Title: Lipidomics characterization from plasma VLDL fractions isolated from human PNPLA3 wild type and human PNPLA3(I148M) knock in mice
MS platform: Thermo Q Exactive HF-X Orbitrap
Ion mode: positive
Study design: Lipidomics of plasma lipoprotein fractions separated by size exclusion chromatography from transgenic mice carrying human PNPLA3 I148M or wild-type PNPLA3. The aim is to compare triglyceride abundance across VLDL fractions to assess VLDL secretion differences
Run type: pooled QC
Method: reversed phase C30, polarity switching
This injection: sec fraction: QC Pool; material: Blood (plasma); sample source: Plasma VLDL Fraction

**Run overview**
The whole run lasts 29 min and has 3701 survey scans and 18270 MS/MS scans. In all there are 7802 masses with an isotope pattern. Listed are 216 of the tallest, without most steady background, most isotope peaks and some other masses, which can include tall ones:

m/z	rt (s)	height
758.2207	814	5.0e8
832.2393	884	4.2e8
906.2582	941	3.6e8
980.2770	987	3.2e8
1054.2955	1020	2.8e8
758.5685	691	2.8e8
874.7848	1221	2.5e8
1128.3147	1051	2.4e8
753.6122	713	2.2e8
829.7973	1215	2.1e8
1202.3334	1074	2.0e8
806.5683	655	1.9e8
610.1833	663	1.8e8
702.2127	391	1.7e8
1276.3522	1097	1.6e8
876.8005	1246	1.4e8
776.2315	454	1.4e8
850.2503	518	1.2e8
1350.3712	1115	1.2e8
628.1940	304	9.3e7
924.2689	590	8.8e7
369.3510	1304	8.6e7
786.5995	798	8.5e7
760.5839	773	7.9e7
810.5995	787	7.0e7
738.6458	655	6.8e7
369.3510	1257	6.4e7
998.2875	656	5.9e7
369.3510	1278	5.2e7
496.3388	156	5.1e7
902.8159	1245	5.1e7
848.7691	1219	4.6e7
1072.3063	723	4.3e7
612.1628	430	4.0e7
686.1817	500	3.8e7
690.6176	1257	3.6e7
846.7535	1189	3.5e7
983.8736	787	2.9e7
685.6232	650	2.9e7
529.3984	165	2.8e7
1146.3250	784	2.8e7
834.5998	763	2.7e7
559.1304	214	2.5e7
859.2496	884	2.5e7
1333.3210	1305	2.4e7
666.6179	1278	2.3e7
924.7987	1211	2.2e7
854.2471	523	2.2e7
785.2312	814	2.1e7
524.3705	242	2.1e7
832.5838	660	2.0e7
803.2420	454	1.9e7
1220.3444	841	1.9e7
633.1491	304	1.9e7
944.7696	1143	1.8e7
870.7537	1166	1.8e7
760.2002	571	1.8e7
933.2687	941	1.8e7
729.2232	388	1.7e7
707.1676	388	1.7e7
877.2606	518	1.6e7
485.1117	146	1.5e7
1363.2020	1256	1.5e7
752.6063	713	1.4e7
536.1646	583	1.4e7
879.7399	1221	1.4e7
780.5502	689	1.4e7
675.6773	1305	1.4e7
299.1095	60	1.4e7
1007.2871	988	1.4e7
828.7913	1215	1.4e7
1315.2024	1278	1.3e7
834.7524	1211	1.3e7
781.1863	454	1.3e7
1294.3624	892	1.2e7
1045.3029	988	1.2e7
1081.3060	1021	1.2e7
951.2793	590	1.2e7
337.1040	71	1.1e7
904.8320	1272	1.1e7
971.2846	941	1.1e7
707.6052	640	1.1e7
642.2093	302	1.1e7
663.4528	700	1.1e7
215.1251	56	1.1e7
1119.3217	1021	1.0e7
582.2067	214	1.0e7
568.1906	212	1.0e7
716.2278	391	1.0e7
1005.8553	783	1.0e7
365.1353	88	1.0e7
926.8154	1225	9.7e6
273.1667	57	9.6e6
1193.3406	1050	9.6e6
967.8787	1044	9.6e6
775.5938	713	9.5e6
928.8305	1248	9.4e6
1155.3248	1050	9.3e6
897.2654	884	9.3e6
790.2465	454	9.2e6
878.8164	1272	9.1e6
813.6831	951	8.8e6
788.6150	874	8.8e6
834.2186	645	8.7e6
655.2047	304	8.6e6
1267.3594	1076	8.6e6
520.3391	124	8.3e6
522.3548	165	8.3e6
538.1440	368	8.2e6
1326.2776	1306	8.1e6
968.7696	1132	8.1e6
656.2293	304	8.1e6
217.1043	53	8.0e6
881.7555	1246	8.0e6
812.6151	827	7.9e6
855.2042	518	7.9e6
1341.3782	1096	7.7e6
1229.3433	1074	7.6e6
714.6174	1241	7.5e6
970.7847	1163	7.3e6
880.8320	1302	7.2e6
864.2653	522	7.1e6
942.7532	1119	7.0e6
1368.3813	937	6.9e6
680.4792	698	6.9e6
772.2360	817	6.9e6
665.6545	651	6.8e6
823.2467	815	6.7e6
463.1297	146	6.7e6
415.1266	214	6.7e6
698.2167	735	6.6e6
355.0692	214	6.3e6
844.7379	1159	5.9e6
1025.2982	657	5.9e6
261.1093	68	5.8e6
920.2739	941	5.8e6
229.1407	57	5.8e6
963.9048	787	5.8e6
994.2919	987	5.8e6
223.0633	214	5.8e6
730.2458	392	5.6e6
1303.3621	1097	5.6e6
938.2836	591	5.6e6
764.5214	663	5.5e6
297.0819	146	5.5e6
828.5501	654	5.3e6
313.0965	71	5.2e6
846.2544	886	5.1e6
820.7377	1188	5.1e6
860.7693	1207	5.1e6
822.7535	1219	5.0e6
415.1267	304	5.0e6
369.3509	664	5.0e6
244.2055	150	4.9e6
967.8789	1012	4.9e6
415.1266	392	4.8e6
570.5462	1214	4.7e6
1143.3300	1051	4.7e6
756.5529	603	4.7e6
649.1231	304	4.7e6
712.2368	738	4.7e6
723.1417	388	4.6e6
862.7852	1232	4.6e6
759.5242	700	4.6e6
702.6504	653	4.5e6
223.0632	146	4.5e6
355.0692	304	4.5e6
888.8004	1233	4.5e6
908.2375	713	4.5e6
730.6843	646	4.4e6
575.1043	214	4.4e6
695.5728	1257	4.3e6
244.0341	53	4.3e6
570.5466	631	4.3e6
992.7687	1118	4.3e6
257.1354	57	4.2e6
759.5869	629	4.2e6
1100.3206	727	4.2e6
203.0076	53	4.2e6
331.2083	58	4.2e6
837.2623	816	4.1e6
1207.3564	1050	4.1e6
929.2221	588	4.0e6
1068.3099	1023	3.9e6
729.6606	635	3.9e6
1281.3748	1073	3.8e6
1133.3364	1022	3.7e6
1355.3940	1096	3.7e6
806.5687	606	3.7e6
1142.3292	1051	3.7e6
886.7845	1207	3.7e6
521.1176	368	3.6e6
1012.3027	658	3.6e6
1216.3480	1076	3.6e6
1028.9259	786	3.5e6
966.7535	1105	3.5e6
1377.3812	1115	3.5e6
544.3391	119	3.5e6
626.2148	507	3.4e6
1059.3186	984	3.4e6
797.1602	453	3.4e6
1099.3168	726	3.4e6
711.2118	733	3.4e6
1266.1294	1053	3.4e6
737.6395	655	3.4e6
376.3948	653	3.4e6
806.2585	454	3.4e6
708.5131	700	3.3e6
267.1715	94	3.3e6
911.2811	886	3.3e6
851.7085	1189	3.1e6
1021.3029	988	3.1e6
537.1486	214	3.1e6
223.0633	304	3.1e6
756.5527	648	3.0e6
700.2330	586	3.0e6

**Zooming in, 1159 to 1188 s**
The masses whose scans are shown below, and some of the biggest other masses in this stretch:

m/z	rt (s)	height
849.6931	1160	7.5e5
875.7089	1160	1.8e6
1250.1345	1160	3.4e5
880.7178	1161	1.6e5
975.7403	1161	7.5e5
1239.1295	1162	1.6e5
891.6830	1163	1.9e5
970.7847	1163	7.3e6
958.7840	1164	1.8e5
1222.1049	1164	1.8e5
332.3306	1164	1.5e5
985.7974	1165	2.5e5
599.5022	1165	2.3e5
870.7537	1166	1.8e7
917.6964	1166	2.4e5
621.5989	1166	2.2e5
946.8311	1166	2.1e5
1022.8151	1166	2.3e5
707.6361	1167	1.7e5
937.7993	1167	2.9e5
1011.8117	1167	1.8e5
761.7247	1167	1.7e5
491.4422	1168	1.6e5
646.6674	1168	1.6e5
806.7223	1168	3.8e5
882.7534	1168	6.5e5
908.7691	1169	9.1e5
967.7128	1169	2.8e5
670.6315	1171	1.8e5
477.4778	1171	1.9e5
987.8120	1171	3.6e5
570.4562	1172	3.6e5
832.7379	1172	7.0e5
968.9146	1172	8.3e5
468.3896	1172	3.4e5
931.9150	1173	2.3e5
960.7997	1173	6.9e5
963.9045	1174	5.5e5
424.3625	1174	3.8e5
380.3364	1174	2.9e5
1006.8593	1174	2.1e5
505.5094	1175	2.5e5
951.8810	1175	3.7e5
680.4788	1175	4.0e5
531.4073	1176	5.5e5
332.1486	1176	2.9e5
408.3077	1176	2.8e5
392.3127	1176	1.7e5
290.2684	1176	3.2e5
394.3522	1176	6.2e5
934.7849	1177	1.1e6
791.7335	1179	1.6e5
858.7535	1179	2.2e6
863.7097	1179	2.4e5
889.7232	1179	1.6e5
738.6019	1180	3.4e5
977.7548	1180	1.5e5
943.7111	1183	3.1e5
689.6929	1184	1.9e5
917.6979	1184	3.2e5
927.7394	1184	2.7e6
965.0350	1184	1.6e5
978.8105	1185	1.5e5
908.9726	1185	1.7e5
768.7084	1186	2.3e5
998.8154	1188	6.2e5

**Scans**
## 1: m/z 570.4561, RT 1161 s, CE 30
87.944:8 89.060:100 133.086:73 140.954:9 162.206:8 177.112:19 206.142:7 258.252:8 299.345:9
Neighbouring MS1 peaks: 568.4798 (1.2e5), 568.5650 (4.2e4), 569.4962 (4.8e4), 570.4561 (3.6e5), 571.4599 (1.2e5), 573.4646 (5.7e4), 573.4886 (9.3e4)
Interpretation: C29H64NO9+; most likely C29H60O9 as [M+NH4]+. No structure assigned. (p = 0.92). Class: Organooxygen compounds.
Peaks: 89.060 C4H9O2+ | 133.086 C6H13O3+ | 177.112 C8H17O4+
Ranked candidates for C29H60O9 [M+NH4]+: CCCCCCCCCCCC(C)OCCOCCOCCOCCOCCOCCOCCOCCO 26% | CCCCCCCCCCCCCOCCOCCOCCOCCOCCOCCOCCOCCO 14% | CCCCCCCCCCC(CC)OCCOCCOCCOCCOCCOCCOCCOCCO (in silico) 4% | CCCCCCC(CCCCCC)OCCOCCOCCOCCOCCOCCOCCOCCO (in silico) 3% | something else 53%

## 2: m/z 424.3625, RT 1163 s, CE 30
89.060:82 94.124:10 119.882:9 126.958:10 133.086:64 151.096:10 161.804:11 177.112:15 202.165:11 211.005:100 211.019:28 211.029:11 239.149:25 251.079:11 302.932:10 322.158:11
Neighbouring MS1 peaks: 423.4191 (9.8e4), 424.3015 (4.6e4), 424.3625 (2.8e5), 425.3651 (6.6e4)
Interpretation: Ion formula probably C22H50NO6+. (p = 0.74).
Peaks: 151.096 C6H15O4+ | 239.149 C10H23O6+ loss of C12H27N

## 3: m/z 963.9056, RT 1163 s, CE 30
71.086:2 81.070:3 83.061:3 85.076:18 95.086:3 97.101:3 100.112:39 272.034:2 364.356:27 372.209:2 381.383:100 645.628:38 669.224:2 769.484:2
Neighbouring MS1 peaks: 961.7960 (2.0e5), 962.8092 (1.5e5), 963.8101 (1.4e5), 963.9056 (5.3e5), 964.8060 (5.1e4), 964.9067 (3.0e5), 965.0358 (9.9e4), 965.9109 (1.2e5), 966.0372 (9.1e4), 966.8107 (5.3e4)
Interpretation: Low-mass fragments fit 100.112 C6H14N+, 85.076 C4H9N2+.

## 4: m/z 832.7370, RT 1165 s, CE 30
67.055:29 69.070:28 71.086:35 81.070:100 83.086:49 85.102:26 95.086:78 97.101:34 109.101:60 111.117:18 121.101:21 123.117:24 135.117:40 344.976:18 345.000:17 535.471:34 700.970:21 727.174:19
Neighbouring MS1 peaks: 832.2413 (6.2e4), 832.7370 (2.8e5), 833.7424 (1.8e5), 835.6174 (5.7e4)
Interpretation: C52H98NO6+; most likely C52H94O6 as [M+NH4]+. No structure assigned. (p = 0.81). Class: Glycerolipids.
Peaks: 67.055 C5H7+ | 69.070 C5H9+ | 71.086 C5H11+ | 81.070 C6H9+ | 83.086 C6H11+ | 85.102 C6H13+ | 95.086 C7H11+ | 97.101 C7H13+ | 109.101 C8H13+ | 111.117 C8H15+ | 121.101 C9H13+ | 123.117 C9H15+ | 135.117 C10H15+

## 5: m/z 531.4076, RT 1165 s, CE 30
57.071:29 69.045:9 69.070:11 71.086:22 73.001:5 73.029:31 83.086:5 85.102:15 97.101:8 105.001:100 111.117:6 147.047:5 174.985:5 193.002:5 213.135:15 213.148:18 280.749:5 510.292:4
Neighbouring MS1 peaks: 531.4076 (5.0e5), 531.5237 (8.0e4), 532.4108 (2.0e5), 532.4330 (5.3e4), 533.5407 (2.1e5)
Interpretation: Likely CCCCCCCCCCCCOC(=O)CCSCCC(=O)OCCCCCCC(O)CCCCC or a close isomer (C30H58O5S, [M+H]+). (p = 0.83). Class: Carboxylic acids and derivatives.
Peaks: 57.071 C4H9+ | 69.070 C5H9+ | 71.086 C5H11+ | 73.029 C3H5O2+ | 83.086 C6H11+ | 85.102 C6H13+ | 97.101 C7H13+ | 105.001 C3H5O2S+ | 111.117 C8H15+ | 147.047 C6H11O2S+

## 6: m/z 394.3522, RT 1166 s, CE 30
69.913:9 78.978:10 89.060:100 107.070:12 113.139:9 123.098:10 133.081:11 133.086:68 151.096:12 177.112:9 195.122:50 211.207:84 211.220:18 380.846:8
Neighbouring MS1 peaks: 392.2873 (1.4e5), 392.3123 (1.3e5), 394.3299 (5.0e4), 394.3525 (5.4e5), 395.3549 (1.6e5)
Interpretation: Ion formula probably C21H48NO5+. The call may need more than this one scan. (p = 0.82).
Peaks: 107.070 C4H11O3+ | 151.096 C6H15O4+ | 195.122 C8H19O5+ loss of C13H29N
Ranked candidates for C21H44O5 [M+NH4]+: 2-[2-[2-(2-tridecoxyethoxy)ethoxy]ethoxy]ethanol, CCCCCCCCCCCCCOCCOCCOCCOCCO 11% | something else 89%

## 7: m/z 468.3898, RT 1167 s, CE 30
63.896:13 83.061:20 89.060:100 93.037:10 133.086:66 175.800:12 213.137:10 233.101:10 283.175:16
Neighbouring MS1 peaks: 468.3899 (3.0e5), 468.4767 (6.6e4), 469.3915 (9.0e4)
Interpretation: C24H54NO7+; most likely C24H50O7 as [M+NH4]+. No structure assigned. (p = 0.73). Class: Organooxygen compounds.
Peaks: 283.175 C12H27O7+ loss of C12H27N
Ranked candidates for C24H50O7 [M+NH4]+: Hexaethylene glycol monododecyl ether, CCCCCCCCCCCCOCCOCCOCCOCCOCCOCCO 14% | CCCCCCCCCCC(C)OCCOCCOCCOCCOCCOCCO (in silico) 10% | CC(C)CC(C)CC(CC(C)C)OCCOCCOCCOCCOCCOCCO 5% | something else 71%

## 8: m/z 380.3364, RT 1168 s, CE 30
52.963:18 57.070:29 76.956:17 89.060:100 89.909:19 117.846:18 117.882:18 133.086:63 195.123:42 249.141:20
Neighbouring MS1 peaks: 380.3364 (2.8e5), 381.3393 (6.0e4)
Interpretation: Likely 3,6,9,12-Tetraoxatetracosan-1-ol, CCCCCCCCCCCCOCCOCCOCCOCCO or a close isomer (C20H42O5, [M+NH4]+). (p = 0.75). Class: Organooxygen compounds.
Peaks: 57.070 C4H9+ | 195.123 C8H19O5+ loss of C12H27N

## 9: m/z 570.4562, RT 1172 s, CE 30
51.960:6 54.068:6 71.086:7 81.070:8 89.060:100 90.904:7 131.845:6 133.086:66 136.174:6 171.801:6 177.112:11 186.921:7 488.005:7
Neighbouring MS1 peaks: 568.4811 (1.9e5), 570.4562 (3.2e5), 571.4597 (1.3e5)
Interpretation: C29H64NO9+; most likely C29H60O9 as [M+NH4]+. No structure assigned. (p = 0.91).
Peaks: 71.086 C5H11+ | 81.070 C6H9+ | 89.060 C4H9O2+ | 133.086 C6H13O3+ | 177.112 C8H17O4+
Ranked candidates for C29H60O9 [M+NH4]+: CCCCCCCCCCCC(C)OCCOCCOCCOCCOCCOCCOCCOCCO 26% | CCCCCCCCCCCCCOCCOCCOCCOCCOCCOCCOCCOCCO 14% | CCCCCCCCCCC(CC)OCCOCCOCCOCCOCCOCCOCCOCCO (in silico) 4% | CCCCCCC(CCCCCC)OCCOCCOCCOCCOCCOCCOCCOCCO (in silico) 3% | something else 53%

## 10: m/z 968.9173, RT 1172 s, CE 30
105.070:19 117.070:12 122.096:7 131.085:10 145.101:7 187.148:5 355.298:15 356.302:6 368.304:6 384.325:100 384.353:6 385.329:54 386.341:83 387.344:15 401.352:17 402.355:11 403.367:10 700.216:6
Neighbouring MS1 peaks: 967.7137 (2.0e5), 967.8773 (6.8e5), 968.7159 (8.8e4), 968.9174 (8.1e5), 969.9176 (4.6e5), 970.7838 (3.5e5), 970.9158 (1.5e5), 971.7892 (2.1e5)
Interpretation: Low-mass fragments fit 145.101 C11H13+, 131.085 C10H11+, 122.096 C8H12N+, 117.070 C9H9+, 105.070 C8H9+.

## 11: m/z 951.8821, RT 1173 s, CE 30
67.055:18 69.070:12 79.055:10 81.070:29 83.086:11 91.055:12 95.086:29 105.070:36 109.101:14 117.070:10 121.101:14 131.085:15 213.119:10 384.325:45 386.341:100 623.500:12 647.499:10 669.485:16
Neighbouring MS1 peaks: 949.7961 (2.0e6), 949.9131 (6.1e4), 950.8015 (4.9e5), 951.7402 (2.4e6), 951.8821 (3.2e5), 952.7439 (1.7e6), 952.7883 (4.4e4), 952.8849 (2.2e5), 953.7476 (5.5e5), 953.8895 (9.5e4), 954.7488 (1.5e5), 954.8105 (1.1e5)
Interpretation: Low-mass fragments fit 131.085 C10H11+, 121.101 C9H13+, 117.070 C9H9+, 109.101 C8H13+, 105.070 C8H9+, 95.086 C7H11+, 91.055 C7H7+, 83.086 C6H11+, 81.070 C6H9+, 79.055 C6H7+, 69.070 C5H9+, 67.055 C5H7+. The spectrum may be mixed.

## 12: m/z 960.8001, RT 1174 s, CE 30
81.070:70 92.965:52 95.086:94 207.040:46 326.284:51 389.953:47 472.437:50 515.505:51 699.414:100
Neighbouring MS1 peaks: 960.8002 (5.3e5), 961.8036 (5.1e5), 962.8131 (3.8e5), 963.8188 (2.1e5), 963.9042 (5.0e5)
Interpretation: Ion formula probably C62H106NO6+. (p = 0.78).
Peaks: 81.070 C6H9+ | 95.086 C7H11+ | 326.284 C23H36N+ | 472.437 C28H58NO4+ | 515.505 C32H67O4+

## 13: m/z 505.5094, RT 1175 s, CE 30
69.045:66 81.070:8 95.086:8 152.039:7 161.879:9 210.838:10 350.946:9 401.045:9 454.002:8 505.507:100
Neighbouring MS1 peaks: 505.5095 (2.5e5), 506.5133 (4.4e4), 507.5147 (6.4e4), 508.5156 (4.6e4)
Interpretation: Tentative formulas, best first: C33H65N2O+, score 0.15. Low-mass fragments fit 81.070 C6H9+, 69.045 C3H5N2+.

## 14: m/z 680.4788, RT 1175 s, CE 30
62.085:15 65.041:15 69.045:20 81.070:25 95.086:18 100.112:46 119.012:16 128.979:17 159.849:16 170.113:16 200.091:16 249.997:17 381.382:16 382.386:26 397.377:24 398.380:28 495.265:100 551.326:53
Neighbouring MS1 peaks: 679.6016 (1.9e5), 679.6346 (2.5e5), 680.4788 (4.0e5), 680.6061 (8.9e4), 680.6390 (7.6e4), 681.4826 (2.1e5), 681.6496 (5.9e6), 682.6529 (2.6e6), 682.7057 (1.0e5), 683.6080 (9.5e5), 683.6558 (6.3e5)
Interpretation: Ion formula probably C42H67NO4P+. Another ion of the same compound would help confirm this.

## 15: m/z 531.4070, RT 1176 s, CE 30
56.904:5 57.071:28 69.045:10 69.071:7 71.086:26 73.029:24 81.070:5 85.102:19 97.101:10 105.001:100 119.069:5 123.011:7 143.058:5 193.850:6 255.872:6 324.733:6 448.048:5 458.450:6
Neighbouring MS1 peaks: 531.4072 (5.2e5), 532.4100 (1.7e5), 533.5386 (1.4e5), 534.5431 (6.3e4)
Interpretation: Likely CCCCCCCCCCCCOC(=O)CCSCCC(=O)OCCCCCCC(O)CCCCC or a close isomer (C30H58O5S, [M+H]+). (p = 0.83). Class: Carboxylic acids and derivatives.
Peaks: 57.071 C4H9+ | 69.071 C5H9+ | 71.086 C5H11+ | 73.029 C3H5O2+ | 81.070 C6H9+ | 85.102 C6H13+ | 97.101 C7H13+ | 105.001 C3H5O2S+ | 123.011 C3H7O3S+

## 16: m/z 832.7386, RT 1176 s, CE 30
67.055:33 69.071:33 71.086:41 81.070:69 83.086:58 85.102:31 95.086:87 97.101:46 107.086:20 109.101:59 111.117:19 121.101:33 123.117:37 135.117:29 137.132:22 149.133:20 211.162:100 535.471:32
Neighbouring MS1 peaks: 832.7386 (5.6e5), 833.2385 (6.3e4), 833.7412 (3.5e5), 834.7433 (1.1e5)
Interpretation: Ion formula probably C52H98NO6+. (p = 0.52).
Peaks: 67.055 C5H7+ | 69.071 C5H9+ | 71.086 C5H11+ | 81.070 C6H9+ | 83.086 C6H11+ | 85.102 C6H13+ | 95.086 C7H11+ | 97.101 C7H13+ | 107.086 C8H11+ | 109.101 C8H13+ | 111.117 C8H15+ | 121.101 C9H13+ | 123.117 C9H15+ | 135.117 C10H15+ | 137.132 C10H17+ | 149.133 C11H17+ | 535.471 C34H63O4+

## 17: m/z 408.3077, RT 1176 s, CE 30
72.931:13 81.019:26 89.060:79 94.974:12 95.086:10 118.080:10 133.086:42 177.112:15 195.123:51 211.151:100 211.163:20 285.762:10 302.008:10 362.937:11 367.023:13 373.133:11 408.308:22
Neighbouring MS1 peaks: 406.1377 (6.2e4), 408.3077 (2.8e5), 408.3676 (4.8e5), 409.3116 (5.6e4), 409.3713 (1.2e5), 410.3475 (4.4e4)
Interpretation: Low-mass fragments fit 133.086 C6H13O3+, 95.086 C7H11+, 89.060 C4H9O2+. Possible markers: 133.086 (polyethylene glycol unit), 89.060 (polyethylene glycol unit). The spectrum may be mixed.

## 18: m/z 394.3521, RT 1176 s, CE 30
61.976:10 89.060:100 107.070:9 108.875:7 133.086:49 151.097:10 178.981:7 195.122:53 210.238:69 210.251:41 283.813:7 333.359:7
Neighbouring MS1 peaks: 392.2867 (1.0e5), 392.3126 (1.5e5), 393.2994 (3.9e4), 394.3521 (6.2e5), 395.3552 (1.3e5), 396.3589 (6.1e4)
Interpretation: C21H48NO5+; most likely C21H44O5 as [M+NH4]+. No structure assigned. (p = 0.91).
Peaks: 107.070 C4H11O3+ | 151.097 C6H15O4+ | 195.122 C8H19O5+ loss of C13H29N
Ranked candidates for C21H44O5 [M+NH4]+: 2-[2-[2-(2-tridecoxyethoxy)ethoxy]ethoxy]ethanol, CCCCCCCCCCCCCOCCOCCOCCOCCO 8% | 2-[2-[2-(2-tridecan-7-yloxyethoxy)ethoxy]ethoxy]ethanol, CCCCCCC(CCCCCC)OCCOCCOCCOCCO 6% | CCCCCCCCCCCC(C)OCCOCCOCCOCCO (in silico) 4% | something else 82%

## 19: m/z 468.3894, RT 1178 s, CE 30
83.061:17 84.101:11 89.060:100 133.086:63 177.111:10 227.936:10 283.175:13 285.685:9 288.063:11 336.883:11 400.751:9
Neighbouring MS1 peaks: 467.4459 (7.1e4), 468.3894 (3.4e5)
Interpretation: C24H54NO7+; most likely C24H50O7 as [M+NH4]+. No structure assigned. A better scan would help confirm this. (p = 0.72).
Peaks: 283.175 C12H27O7+ loss of C12H27N
Ranked candidates for C24H50O7 [M+NH4]+: Hexaethylene glycol monododecyl ether, CCCCCCCCCCCCOCCOCCOCCOCCOCCOCCO 37% | something else 63%

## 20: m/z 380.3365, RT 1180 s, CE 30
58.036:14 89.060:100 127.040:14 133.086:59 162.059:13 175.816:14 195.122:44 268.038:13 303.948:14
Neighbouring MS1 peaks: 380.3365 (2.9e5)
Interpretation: Likely 3,6,9,12-Tetraoxatetracosan-1-ol, CCCCCCCCCCCCOCCOCCOCCOCCO or a close isomer (C20H42O5, [M+NH4]+). (p = 0.79). Class: Organooxygen compounds.
Peaks: 195.122 C8H19O5+ loss of C12H27N
Ranked candidates for C20H42O5 [M+NH4]+: 3,6,9,12-Tetraoxatetracosan-1-ol, CCCCCCCCCCCCOCCOCCOCCOCCO 33% | 2-[2-[2-(2-dodecan-2-yloxyethoxy)ethoxy]ethoxy]ethanol, CCCCCCCCCCC(C)OCCOCCOCCOCCO 9% | 2-[2-[2-(2-dodecan-3-yloxyethoxy)ethoxy]ethoxy]ethanol, CCCCCCCCCC(CC)OCCOCCOCCOCCO 6% | something else 52%

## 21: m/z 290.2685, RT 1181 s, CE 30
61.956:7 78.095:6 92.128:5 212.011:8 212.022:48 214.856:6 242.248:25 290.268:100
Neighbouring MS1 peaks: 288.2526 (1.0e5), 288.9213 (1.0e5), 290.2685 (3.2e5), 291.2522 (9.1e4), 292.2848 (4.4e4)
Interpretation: Ion formula probably C16H36NO3+.

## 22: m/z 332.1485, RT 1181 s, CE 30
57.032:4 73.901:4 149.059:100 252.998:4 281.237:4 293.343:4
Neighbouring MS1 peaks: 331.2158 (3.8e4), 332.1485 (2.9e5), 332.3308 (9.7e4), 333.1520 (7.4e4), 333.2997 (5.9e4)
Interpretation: Ion formula probably C18H22NO5+. (p = 0.80).
Peaks: 149.059 C9H9O2+ loss of C9H13NO3

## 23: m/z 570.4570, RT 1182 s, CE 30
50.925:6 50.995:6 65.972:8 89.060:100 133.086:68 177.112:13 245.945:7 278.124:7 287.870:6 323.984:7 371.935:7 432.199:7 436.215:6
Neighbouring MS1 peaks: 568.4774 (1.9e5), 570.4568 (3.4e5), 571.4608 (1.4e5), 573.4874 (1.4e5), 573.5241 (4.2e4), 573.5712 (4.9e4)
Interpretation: C29H64NO9+; most likely C29H60O9 as [M+NH4]+. No structure assigned. (p = 0.91). Class: Organooxygen compounds.
Peaks: 89.060 C4H9O2+ | 133.086 C6H13O3+ | 177.112 C8H17O4+
Ranked candidates for C29H60O9 [M+NH4]+: CCCCCCCCCCCC(C)OCCOCCOCCOCCOCCOCCOCCOCCO 26% | CCCCCCCCCCCCCOCCOCCOCCOCCOCCOCCOCCOCCO 14% | CCCCCCCCCCC(CC)OCCOCCOCCOCCOCCOCCOCCOCCO (in silico) 4% | CCCCCCC(CCCCCC)OCCOCCOCCOCCOCCOCCOCCOCCO (in silico) 3% | something else 53%

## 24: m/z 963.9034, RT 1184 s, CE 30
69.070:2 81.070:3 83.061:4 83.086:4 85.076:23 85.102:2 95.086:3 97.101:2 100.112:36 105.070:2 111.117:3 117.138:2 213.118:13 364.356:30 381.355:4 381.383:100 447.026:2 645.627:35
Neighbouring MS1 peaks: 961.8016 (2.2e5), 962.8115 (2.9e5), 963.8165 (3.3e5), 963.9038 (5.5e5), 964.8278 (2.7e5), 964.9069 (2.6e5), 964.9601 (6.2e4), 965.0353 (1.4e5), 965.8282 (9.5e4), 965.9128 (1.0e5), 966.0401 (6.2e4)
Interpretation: Low-mass fragments fit 100.112 C6H14N+, 85.076 C4H9N2+.

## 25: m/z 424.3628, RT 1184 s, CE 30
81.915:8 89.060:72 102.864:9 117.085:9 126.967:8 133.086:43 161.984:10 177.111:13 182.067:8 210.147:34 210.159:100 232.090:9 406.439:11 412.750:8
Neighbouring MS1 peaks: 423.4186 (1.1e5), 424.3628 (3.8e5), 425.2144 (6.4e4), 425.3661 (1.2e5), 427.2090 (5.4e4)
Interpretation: Composition C22H50NO6+; not identified further. A better scan would help confirm this. Some main peaks are unassigned, so the spectrum may be mixed.

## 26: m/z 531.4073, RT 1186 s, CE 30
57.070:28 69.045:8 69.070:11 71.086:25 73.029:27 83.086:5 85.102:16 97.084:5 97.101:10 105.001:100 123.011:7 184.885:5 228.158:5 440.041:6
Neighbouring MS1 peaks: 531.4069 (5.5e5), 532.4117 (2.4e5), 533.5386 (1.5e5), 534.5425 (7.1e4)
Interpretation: Likely CCCCCCCCCCCCOC(=O)CCSCCC(=O)OCCCCCCC(O)CCCCC or a close isomer (C30H58O5S, [M+H]+). (p = 0.85). Class: Carboxylic acids and derivatives.
Peaks: 57.070 C4H9+ | 69.070 C5H9+ | 71.086 C5H11+ | 73.029 C3H5O2+ | 83.086 C6H11+ | 85.102 C6H13+ | 97.101 C7H13+ | 105.001 C3H5O2S+ | 123.011 C3H7O3S+

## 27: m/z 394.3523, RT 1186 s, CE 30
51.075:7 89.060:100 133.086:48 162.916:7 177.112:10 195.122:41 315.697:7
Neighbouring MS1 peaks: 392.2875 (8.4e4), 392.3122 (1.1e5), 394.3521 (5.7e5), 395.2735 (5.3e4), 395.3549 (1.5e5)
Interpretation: C21H48NO5+; most likely C21H44O5 as [M+NH4]+. No structure assigned. (p = 0.96). Class: Organooxygen compounds.
Peaks: 195.122 C8H19O5+ loss of C13H29N
Ranked candidates for C21H44O5 [M+NH4]+: 2-[2-[2-(2-tridecoxyethoxy)ethoxy]ethoxy]ethanol, CCCCCCCCCCCCCOCCOCCOCCOCCO 9% | 2-[2-[2-(2-tridecan-7-yloxyethoxy)ethoxy]ethoxy]ethanol, CCCCCCC(CCCCCC)OCCOCCOCCOCCO 6% | CCCCCCCCCCCC(C)OCCOCCOCCOCCO (in silico) 4% | something else 81%

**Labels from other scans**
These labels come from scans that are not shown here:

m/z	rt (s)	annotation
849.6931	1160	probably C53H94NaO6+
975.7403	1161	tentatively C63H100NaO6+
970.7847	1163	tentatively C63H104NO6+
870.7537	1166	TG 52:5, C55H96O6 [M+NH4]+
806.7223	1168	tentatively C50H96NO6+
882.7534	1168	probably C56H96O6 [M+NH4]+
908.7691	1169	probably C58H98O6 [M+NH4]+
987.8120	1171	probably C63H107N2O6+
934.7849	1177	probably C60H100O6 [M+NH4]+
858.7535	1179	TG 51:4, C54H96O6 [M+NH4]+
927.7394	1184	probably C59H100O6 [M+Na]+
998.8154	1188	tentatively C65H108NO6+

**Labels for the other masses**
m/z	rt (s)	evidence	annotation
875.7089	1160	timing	probably [M+Na]+ of the molecule that gives 870.7537 (TG 52:5)
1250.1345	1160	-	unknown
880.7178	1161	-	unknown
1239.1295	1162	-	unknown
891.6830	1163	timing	probably [M+K]+ of the molecule that gives 870.7537 (TG 52:5)
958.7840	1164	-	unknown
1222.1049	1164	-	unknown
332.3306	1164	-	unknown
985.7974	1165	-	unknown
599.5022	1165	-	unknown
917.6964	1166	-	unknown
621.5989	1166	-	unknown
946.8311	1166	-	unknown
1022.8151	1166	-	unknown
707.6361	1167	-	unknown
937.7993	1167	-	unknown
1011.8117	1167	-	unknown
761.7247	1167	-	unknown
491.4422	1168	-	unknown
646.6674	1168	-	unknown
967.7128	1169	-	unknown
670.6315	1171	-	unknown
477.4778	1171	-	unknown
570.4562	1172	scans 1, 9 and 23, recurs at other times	probably C29H60O9 [M+NH4]+ (perhaps background, or a peak's tail)
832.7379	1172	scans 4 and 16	probably C52H94O6 [M+NH4]+
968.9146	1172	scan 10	unknown
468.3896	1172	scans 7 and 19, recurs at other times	probably C24H50O7 [M+NH4]+ (perhaps background, or a peak's tail)
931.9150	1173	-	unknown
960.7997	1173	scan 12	tentatively C62H106NO6+
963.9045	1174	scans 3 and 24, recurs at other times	unknown (perhaps background, or a peak's tail)
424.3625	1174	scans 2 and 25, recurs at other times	tentatively C22H50NO6+ (perhaps background, or a peak's tail)
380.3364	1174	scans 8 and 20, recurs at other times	likely 3,6,9,12-Tetraoxatetracosan-1-ol or an isomer, C20H42O5 [M+NH4]+, usually a lab contaminant (perhaps background, or a peak's tail)
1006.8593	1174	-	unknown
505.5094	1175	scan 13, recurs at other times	unknown (perhaps background, or a peak's tail)
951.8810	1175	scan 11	unknown
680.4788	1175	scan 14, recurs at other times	tentatively C42H67NO4P+ (perhaps background, or a peak's tail)
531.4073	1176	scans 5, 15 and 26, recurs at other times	likely CCCCCCCCCCCCOC(=O)CCSCCC(=O)OCCCCCCC(O)CCCCC or an isomer, C30H58O5S [M+H]+, usually a lab contaminant (perhaps background, or a peak's tail)
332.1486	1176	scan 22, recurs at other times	tentatively C18H22NO5+ (perhaps background, or a peak's tail)
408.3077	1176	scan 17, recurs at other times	unknown (perhaps background, or a peak's tail)
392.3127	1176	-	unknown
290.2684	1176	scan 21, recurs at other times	tentatively C16H36NO3+ (perhaps background, or a peak's tail)
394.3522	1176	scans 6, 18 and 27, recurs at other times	probably C21H44O5 [M+NH4]+ (perhaps background, or a peak's tail)
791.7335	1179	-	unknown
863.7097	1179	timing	probably [M+Na]+ of the molecule that gives 858.7535 (TG 51:4)
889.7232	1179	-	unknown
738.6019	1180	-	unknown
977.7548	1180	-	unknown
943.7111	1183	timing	probably [M+K]+ of the molecule that gives 927.7394 (C59H100O6)
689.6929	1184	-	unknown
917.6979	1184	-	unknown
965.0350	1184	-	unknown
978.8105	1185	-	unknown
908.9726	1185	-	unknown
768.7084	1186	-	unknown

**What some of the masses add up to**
- At 1166 s, 3 masses probably come from one molecule, TG 52:5 (C55H96O6): 870.7537 [M+NH4]+, 875.7089 [M+Na]+ and 891.6830 [M+K]+.
- At 1179 s, 2 masses probably come from one molecule, TG 51:4 (C54H96O6): 858.7535 [M+NH4]+ and 863.7097 [M+Na]+.
- At 1184 s, 2 masses probably come from one molecule, C59H100O6: 927.7394 [M+Na]+ and 943.7111 [M+K]+.